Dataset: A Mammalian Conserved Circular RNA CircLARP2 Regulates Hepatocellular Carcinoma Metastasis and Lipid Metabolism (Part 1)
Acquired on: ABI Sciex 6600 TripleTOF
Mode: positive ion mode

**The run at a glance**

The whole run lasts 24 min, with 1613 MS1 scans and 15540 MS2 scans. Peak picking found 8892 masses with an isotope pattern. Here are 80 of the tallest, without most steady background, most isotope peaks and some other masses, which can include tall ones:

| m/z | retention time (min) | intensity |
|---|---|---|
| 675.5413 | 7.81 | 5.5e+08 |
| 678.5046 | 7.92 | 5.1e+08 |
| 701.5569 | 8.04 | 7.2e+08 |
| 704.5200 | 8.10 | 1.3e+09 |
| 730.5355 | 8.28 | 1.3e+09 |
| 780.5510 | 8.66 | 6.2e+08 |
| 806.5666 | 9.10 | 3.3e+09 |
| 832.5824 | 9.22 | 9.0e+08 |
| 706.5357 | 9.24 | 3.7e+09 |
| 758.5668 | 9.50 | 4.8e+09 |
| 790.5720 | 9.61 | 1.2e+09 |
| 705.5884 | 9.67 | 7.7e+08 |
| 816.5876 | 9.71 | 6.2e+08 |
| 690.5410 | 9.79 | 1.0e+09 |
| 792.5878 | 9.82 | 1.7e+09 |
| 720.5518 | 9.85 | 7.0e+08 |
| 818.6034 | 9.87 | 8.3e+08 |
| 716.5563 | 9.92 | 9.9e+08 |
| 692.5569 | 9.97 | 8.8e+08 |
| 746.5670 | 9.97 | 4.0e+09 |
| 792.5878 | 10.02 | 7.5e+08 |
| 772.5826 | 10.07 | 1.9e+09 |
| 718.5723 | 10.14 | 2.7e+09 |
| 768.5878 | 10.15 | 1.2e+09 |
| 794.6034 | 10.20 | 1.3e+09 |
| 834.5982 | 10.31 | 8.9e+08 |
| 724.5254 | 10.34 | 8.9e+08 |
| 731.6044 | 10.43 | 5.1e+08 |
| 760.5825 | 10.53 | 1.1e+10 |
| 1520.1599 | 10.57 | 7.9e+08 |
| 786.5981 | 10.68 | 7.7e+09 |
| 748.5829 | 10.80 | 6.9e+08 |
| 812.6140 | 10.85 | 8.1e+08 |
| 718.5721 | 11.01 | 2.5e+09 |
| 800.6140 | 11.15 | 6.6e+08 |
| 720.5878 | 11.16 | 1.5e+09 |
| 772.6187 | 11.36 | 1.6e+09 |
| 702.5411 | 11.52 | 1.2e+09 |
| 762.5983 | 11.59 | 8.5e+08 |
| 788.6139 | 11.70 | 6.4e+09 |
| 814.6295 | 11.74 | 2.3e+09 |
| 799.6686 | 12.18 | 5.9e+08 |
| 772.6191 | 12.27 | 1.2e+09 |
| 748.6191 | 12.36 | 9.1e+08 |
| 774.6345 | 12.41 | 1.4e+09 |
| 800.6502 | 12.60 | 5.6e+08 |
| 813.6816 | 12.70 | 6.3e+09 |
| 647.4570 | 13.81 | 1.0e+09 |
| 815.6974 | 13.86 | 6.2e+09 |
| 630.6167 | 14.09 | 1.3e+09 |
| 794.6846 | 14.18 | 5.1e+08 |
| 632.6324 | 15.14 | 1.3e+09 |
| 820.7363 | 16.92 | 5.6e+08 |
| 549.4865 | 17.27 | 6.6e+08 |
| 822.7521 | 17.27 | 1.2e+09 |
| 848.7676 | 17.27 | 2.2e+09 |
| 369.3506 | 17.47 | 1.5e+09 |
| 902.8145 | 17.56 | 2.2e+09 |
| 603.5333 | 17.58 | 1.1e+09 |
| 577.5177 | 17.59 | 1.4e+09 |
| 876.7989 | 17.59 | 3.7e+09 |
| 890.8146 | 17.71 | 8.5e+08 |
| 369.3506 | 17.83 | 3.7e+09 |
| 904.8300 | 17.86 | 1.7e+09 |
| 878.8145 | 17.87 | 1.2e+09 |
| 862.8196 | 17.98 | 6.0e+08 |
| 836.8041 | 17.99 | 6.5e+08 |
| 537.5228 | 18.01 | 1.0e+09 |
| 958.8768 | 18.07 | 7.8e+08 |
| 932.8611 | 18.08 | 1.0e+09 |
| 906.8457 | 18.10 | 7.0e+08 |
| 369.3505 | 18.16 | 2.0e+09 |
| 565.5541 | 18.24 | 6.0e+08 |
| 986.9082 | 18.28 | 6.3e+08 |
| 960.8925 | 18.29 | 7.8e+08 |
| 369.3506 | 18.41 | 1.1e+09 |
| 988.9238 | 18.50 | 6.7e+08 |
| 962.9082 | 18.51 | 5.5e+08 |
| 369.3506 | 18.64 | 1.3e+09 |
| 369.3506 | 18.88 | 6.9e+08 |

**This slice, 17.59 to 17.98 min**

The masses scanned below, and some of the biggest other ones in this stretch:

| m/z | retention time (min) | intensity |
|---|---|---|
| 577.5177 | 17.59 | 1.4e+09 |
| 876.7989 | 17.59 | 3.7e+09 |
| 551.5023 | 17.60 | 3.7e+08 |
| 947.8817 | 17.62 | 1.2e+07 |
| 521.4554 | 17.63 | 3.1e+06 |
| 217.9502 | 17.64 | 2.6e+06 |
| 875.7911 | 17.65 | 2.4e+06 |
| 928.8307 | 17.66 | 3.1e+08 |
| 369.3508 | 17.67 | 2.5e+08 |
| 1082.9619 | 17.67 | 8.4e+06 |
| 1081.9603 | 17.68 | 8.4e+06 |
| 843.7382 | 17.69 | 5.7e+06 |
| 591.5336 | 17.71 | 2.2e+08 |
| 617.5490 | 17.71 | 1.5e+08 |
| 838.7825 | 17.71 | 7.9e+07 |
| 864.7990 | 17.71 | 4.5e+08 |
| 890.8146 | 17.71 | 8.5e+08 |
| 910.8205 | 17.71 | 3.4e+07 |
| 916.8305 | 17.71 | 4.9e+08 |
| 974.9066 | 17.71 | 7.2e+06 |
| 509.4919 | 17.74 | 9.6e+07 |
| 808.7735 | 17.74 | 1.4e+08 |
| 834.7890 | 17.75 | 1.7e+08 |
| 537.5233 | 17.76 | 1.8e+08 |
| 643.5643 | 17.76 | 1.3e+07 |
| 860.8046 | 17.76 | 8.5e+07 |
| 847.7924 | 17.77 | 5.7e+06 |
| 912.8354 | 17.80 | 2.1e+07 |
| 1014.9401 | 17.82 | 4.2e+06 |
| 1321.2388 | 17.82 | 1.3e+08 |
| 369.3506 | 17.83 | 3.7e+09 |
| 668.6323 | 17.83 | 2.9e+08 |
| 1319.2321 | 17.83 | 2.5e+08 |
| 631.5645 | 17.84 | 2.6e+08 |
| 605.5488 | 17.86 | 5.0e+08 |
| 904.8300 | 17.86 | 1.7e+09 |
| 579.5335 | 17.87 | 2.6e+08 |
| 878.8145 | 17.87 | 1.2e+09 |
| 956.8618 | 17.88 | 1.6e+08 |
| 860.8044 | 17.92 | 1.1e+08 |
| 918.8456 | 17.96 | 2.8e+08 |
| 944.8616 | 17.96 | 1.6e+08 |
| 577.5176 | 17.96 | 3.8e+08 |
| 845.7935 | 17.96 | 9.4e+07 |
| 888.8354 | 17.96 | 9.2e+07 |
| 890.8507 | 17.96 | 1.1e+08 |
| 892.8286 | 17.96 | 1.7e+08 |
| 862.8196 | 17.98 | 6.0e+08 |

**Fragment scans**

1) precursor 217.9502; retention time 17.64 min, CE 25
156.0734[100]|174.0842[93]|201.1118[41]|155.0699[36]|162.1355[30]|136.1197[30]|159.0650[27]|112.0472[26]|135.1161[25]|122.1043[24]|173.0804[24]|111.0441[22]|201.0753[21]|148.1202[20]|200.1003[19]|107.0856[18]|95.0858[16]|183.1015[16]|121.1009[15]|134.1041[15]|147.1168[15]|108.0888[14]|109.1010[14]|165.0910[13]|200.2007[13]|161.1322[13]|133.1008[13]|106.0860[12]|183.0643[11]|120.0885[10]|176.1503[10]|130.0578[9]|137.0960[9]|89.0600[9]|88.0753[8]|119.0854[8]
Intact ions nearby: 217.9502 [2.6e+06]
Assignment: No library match. No confident formula.

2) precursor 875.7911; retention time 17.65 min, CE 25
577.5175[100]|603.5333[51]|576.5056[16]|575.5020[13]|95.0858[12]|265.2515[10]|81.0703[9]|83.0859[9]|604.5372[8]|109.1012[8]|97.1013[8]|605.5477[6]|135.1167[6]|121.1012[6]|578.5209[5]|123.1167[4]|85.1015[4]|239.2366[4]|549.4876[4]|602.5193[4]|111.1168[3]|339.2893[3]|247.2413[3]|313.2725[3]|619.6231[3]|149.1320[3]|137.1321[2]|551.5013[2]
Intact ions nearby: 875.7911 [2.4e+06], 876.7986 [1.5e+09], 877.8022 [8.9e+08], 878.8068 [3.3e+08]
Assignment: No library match. No confident formula. By mass alone: 135.1167 C10H15+, 121.1012 C9H13+, 109.1012 C8H13+, 97.1013 C7H13+, 95.0858 C7H11+, 83.0859 C6H11+, 81.0703 C6H9+.

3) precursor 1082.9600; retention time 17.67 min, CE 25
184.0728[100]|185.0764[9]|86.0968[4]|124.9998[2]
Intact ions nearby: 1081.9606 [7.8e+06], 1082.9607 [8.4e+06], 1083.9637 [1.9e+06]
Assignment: Best ion formula, uncertain: C65H130N2O7P+. The selected precursor is its M+1 isotope peak. (p = 0.69)

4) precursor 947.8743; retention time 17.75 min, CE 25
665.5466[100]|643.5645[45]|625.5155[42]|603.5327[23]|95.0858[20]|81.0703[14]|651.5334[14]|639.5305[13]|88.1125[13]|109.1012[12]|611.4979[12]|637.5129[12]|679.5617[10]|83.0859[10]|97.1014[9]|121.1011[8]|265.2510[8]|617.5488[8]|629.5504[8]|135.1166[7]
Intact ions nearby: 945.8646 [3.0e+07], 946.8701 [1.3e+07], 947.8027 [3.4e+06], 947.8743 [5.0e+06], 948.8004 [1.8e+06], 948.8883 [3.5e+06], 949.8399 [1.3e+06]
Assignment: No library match. No confident formula. By mass alone: 135.1166 C10H15+, 121.1011 C9H13+, 109.1012 C8H13+, 97.1014 C7H13+, 95.0858 C7H11+, 88.1125 C5H14N+, 83.0859 C6H11+, 81.0703 C6H9+.

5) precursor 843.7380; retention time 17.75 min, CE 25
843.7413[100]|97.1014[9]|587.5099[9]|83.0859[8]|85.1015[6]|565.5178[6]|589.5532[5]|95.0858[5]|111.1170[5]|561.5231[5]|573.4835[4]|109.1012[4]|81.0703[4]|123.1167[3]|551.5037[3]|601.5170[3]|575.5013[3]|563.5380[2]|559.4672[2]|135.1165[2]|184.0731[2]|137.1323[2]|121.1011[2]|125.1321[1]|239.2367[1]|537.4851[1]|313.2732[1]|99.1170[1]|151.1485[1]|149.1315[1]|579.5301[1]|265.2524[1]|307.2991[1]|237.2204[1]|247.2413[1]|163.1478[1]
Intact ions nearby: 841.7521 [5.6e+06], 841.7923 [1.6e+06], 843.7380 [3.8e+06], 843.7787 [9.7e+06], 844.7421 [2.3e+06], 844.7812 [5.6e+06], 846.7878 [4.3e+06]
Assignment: Best ion formula, uncertain: C52H100NaO6+.
Annotated peaks:
- 81.0703 C6H9+
- 83.0859 C6H11+
- 85.1015 C6H13+
- 95.0858 C7H11+
- 97.1014 C7H13+
- 99.1170 C7H15+
- 109.1012 C8H13+
- 111.1170 C8H15+
- 121.1011 C9H13+
- 123.1167 C9H15+
- 125.1321 C9H17+
- 135.1165 C10H15+
- 137.1323 C10H17+
- 151.1485 C11H19+
- 163.1478 C12H19+
- 239.2367 C16H31O+
- 247.2413 C18H31+
- 265.2524 C18H33O+
- 307.2991 C21H39O+
- 313.2732 C19H37O3+
- 537.4851 C32H66NaO4+
- 551.5037 C35H67O4+
- 563.5380 C35H72NaO3+
- 575.5013 C35H68NaO4+
- 589.5532 C37H74NaO3+
- 601.5170 C37H70NaO4+
- 843.7413 precursor

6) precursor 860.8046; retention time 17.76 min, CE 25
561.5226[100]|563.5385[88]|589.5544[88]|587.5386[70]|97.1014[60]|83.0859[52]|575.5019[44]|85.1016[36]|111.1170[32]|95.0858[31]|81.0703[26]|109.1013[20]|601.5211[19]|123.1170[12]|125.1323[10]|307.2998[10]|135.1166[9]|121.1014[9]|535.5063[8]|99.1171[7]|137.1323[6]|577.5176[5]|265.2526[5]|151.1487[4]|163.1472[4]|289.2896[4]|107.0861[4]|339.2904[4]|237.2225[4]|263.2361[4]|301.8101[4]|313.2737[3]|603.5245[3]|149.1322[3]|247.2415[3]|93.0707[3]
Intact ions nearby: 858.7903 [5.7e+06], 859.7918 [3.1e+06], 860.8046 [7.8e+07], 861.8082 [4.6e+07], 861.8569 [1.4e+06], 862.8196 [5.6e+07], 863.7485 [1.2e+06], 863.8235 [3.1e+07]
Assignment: Best ion formula, uncertain: C55H106NO5+.
Annotated peaks:
- 81.0703 C6H9+
- 83.0859 C6H11+
- 85.1016 C6H13+
- 95.0858 C7H11+
- 97.1014 C7H13+
- 99.1171 C7H15+
- 109.1013 C8H13+
- 111.1170 C8H15+
- 121.1014 C9H13+
- 123.1170 C9H15+
- 125.1323 C9H17+
- 135.1166 C10H15+
- 137.1323 C10H17+
- 151.1487 C11H19+
- 265.2526 C18H33O+
- 289.2896 C21H37+
- 307.2998 C21H39O+
- 561.5226 C37H69O3+
- 563.5385 C37H71O3+
- 575.5019 C37H67O4+
- 577.5176 C37H69O4+
- 587.5386 C39H71O3+
- 589.5544 C39H73O3+

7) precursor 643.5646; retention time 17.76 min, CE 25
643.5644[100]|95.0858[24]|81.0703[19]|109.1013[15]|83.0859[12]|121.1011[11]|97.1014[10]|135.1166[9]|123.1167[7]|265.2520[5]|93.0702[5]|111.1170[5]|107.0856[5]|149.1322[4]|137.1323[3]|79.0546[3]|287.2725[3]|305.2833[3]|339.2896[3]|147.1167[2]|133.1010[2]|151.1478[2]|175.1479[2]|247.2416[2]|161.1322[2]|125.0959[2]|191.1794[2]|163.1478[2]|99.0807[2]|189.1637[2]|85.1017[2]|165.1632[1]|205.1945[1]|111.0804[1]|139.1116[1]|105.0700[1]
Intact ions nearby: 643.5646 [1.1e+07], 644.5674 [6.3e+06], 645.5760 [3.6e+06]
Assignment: Ion formula C42H75O4+; adduct and structure open. (p = 0.96). Likely class: Glycerolipids.
Annotated peaks:
- 79.0546 C6H7+
- 81.0703 C6H9+
- 83.0859 C6H11+
- 85.1017 C6H13+
- 93.0702 C7H9+
- 95.0858 C7H11+
- 97.1014 C7H13+
- 99.0807 C6H11O+
- 105.0700 C8H9+
- 107.0856 C8H11+
- 109.1013 C8H13+
- 111.0804 C7H11O+
- 111.1170 C8H15+
- 121.1011 C9H13+
- 123.1167 C9H15+
- 125.0959 C8H13O+
- 133.1010 C10H13+
- 135.1166 C10H15+
- 137.1323 C10H17+
- 139.1116 C9H15O+
- 147.1167 C11H15+
- 149.1322 C11H17+
- 151.1478 C11H19+
- 161.1322 C12H17+
- 163.1478 C12H19+
- 165.1632 C12H21+
- 175.1479 C13H19+
- 189.1637 C14H21+
- 191.1794 C14H23+
- 205.1945 C15H25+
- 247.2416 C18H31+
- 265.2520 C18H33O+
- 287.2725 C21H35+
- 305.2833 C21H37O+
- 339.2896 C21H39O3+
- 643.5644 precursor

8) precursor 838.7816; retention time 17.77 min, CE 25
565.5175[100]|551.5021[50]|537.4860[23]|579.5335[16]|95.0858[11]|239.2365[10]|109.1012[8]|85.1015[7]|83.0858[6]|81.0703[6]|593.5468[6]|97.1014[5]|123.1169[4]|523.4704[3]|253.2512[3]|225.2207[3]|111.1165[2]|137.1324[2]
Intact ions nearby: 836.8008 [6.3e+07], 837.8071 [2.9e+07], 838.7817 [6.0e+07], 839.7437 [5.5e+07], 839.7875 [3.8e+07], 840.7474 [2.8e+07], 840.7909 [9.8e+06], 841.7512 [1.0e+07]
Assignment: [M+NH4]+ of TG 49:0, C52H100O6 (rule-based lipid annotation).
Annotated peaks:
- 81.0703 C6H9+
- 83.0858 C6H11+
- 85.1015 C6H13+
- 95.0858 C7H11+
- 97.1014 C7H13+
- 109.1012 C8H13+
- 239.2365 C16H31O+
- 551.5021 C35H67O4+
- 565.5175 C36H69O4+
- 579.5335 C37H71O4+

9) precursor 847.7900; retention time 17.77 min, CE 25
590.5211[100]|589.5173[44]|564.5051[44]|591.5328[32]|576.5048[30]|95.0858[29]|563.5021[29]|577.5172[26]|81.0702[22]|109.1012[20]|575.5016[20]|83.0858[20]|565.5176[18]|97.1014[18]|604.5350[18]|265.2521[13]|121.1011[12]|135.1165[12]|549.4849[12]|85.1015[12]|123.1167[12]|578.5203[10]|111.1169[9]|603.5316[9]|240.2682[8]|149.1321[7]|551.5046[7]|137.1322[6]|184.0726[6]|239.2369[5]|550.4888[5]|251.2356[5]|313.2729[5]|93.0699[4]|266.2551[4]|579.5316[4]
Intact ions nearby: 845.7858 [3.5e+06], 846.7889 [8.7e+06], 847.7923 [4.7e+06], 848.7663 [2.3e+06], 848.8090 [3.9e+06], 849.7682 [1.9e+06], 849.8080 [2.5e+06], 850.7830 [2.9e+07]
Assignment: Best ion formula, uncertain: C54H104NO5+. The selected precursor is its M+1 isotope peak.

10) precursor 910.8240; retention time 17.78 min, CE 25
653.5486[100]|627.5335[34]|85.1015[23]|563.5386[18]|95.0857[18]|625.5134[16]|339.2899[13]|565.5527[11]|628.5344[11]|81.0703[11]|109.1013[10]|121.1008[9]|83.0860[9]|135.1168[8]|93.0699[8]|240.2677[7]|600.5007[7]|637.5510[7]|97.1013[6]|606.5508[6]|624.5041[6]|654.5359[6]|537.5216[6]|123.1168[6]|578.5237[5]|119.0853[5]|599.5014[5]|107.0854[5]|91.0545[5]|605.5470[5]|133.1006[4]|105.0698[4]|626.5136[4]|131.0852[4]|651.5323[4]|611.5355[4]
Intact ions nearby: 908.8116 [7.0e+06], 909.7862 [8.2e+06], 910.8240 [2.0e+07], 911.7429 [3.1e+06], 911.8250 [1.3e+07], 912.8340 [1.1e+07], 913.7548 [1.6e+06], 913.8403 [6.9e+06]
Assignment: C59H108NO5+; most likely C59H104O5 as [M+NH4]+. No structure assigned. (p = 0.92). Likely class: Glycerolipids.
Annotated peaks:
- 81.0703 C6H9+
- 83.0860 C6H11+
- 85.1015 C6H13+
- 91.0545 C7H7+
- 93.0699 C7H9+
- 95.0857 C7H11+
- 97.1013 C7H13+
- 105.0698 C8H9+
- 107.0854 C8H11+
- 109.1013 C8H13+
- 119.0853 C9H11+
- 121.1008 C9H13+
- 123.1168 C9H15+
- 133.1006 C10H13+
- 135.1168 C10H15+
- 240.2677 C16H34N+
- 339.2899 C21H39O3+
- 563.5386 C37H71O3+
- 600.5007 C38H66NO4+
- 626.5136 C40H68NO4+
- 627.5335 C41H71O4+
- 653.5486 C43H73O4+

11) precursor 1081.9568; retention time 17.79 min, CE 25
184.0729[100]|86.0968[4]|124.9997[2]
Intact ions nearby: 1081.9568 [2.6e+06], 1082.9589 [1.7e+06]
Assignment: Best ion formula, uncertain: C65H130N2O7P+. (p = 0.71).
Annotated peaks:
- 86.0968 C5H12N+
- 184.0729 C5H15NO4P+

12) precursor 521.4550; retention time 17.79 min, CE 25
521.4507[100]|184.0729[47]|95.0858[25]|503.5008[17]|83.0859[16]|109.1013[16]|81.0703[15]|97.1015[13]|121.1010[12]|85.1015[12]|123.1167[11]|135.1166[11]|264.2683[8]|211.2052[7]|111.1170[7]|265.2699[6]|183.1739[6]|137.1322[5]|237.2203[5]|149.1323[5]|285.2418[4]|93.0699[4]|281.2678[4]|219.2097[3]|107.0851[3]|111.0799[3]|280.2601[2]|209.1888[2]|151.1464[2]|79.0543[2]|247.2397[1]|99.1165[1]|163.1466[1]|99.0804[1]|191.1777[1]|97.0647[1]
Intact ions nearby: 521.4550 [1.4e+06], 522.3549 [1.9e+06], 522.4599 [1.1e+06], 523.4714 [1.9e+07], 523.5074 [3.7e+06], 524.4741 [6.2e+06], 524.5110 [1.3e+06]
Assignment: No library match. No confident formula. By mass alone: 149.1323 C11H17+, 137.1322 C10H17+, 135.1166 C10H15+, 123.1167 C9H15+, 121.1010 C9H13+, 111.1170 C8H15+, 109.1013 C8H13+, 107.0851 C8H11+, 97.1015 C7H13+, 95.0858 C7H11+, 93.0699 C7H9+, 85.1015 C6H13+, 83.0859 C6H11+, 81.0703 C6H9+.

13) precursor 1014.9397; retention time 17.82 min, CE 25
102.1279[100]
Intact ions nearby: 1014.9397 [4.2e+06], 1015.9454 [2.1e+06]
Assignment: Ion formula C65H124NO6+; adduct and structure open. (p = 0.91) Likely class: Glycerolipids.

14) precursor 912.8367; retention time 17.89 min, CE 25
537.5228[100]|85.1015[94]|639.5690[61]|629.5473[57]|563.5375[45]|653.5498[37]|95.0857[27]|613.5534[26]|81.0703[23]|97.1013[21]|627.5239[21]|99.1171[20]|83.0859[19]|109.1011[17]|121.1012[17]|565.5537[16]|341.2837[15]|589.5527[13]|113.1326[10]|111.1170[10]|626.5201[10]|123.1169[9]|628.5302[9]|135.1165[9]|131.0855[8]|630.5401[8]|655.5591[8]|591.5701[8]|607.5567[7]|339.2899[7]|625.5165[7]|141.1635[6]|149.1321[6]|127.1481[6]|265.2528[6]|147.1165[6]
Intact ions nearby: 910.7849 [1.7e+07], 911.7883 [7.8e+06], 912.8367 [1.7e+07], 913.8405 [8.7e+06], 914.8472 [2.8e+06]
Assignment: Ion formula C59H110NO5+; adduct and structure open. (p = 0.93). Likely class: Glycerolipids.
Annotated peaks:
- 81.0703 C6H9+
- 83.0859 C6H11+
- 85.1015 C6H13+
- 95.0857 C7H11+
- 97.1013 C7H13+
- 99.1171 C7H15+
- 109.1011 C8H13+
- 111.1170 C8H15+
- 113.1326 C8H17+
- 121.1012 C9H13+
- 123.1169 C9H15+
- 127.1481 C9H19+
- 131.0855 C10H11+
- 135.1165 C10H15+
- 141.1635 C10H21+
- 147.1165 C11H15+
- 149.1321 C11H17+
- 265.2528 C18H33O+
- 339.2899 C21H39O3+
- 341.2837 C24H37O+
- 537.5228 C35H69O3+
- 591.5701 C39H75O3+
- 627.5239 C40H69NO4+•

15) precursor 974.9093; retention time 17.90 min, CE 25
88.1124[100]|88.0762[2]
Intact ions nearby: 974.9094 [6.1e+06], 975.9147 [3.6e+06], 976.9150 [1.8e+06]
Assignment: Ion formula C62H120NO6+; adduct and structure open. (p = 0.92) Likely class: Glycerolipids.

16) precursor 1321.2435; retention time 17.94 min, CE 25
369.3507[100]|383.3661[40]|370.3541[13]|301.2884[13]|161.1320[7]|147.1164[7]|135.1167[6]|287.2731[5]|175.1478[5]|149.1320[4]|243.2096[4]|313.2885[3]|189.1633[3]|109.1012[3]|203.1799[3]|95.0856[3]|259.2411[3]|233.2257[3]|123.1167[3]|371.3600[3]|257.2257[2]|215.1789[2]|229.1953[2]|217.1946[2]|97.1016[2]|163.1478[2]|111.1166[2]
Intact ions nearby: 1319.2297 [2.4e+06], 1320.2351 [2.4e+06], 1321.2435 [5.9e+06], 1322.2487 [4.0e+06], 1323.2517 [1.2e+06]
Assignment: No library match. No confident formula. By mass alone: 147.1164 C11H15+, 135.1167 C10H15+.

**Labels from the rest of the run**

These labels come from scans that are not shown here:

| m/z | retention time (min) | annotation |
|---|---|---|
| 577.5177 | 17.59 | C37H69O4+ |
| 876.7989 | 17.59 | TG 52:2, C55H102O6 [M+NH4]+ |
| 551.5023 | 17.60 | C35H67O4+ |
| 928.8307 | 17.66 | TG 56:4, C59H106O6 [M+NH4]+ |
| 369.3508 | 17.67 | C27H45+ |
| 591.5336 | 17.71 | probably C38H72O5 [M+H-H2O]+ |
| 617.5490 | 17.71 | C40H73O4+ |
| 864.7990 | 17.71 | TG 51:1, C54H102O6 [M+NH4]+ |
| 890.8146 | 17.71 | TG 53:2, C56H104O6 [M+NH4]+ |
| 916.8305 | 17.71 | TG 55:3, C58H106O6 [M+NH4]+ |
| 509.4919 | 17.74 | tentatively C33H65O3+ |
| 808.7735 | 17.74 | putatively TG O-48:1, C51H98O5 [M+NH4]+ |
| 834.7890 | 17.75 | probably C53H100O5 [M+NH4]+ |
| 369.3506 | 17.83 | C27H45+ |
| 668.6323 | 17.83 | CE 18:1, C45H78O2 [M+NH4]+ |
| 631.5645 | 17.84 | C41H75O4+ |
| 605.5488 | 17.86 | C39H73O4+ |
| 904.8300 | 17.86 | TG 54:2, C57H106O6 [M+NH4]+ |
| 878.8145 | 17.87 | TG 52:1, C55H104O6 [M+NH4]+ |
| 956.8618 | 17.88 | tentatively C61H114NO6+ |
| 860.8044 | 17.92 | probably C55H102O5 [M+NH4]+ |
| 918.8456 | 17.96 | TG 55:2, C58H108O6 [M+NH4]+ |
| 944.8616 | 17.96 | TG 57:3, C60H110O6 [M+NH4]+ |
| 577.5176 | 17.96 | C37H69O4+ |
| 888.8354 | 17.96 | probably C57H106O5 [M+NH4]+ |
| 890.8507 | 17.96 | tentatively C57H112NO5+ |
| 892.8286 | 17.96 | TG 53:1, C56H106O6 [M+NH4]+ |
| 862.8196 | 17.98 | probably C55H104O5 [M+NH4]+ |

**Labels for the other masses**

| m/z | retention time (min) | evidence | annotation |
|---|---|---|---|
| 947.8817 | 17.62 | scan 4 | unassigned |
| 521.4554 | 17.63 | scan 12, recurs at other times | unassigned (perhaps background, or a peak's tail) |
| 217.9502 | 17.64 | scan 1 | unassigned |
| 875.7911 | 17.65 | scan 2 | unassigned |
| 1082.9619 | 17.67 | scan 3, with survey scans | probably an isotope peak of 1081.9603 |
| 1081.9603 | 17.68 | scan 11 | tentatively C65H130N2O7P+ |
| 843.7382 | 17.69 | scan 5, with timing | probably [M+Na]+ of the molecule that gives 838.7825 (TG 49:0) |
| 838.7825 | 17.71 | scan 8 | TG 49:0, C52H100O6 [M+NH4]+ |
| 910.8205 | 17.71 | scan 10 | probably C59H104O5 [M+NH4]+ |
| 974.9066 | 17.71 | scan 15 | C62H120NO6+ |
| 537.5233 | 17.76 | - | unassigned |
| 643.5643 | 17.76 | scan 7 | C42H75O4+ |
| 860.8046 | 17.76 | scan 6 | tentatively C55H106NO5+ |
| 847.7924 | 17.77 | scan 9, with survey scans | probably an isotope peak of 846.7894 |
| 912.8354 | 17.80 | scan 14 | C59H110NO5+ |
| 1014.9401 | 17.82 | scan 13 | C65H124NO6+ |
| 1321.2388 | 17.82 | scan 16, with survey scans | probably an isotope peak of 1319.2321 |
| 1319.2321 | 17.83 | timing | probably [2M+NH4]+ of the molecule that gives 668.6323 (CE 18:1) |
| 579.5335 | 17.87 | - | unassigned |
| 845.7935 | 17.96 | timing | probably [M+H]+ of the molecule that gives 862.8196 (C55H104O5) |

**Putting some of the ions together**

- At 17.71 min, 2 masses probably come from one molecule, TG 49:0 (C52H100O6): 838.7825 [M+NH4]+ and 843.7382 [M+Na]+.
- At 17.83 min, 2 masses probably come from one molecule, CE 18:1 (C45H78O2): 668.6323 [M+NH4]+ and 1319.2321 [2M+NH4]+.
- At 17.98 min, 2 masses probably come from one molecule, C55H104O5: 862.8196 [M+NH4]+ and 845.7935 [M+H]+.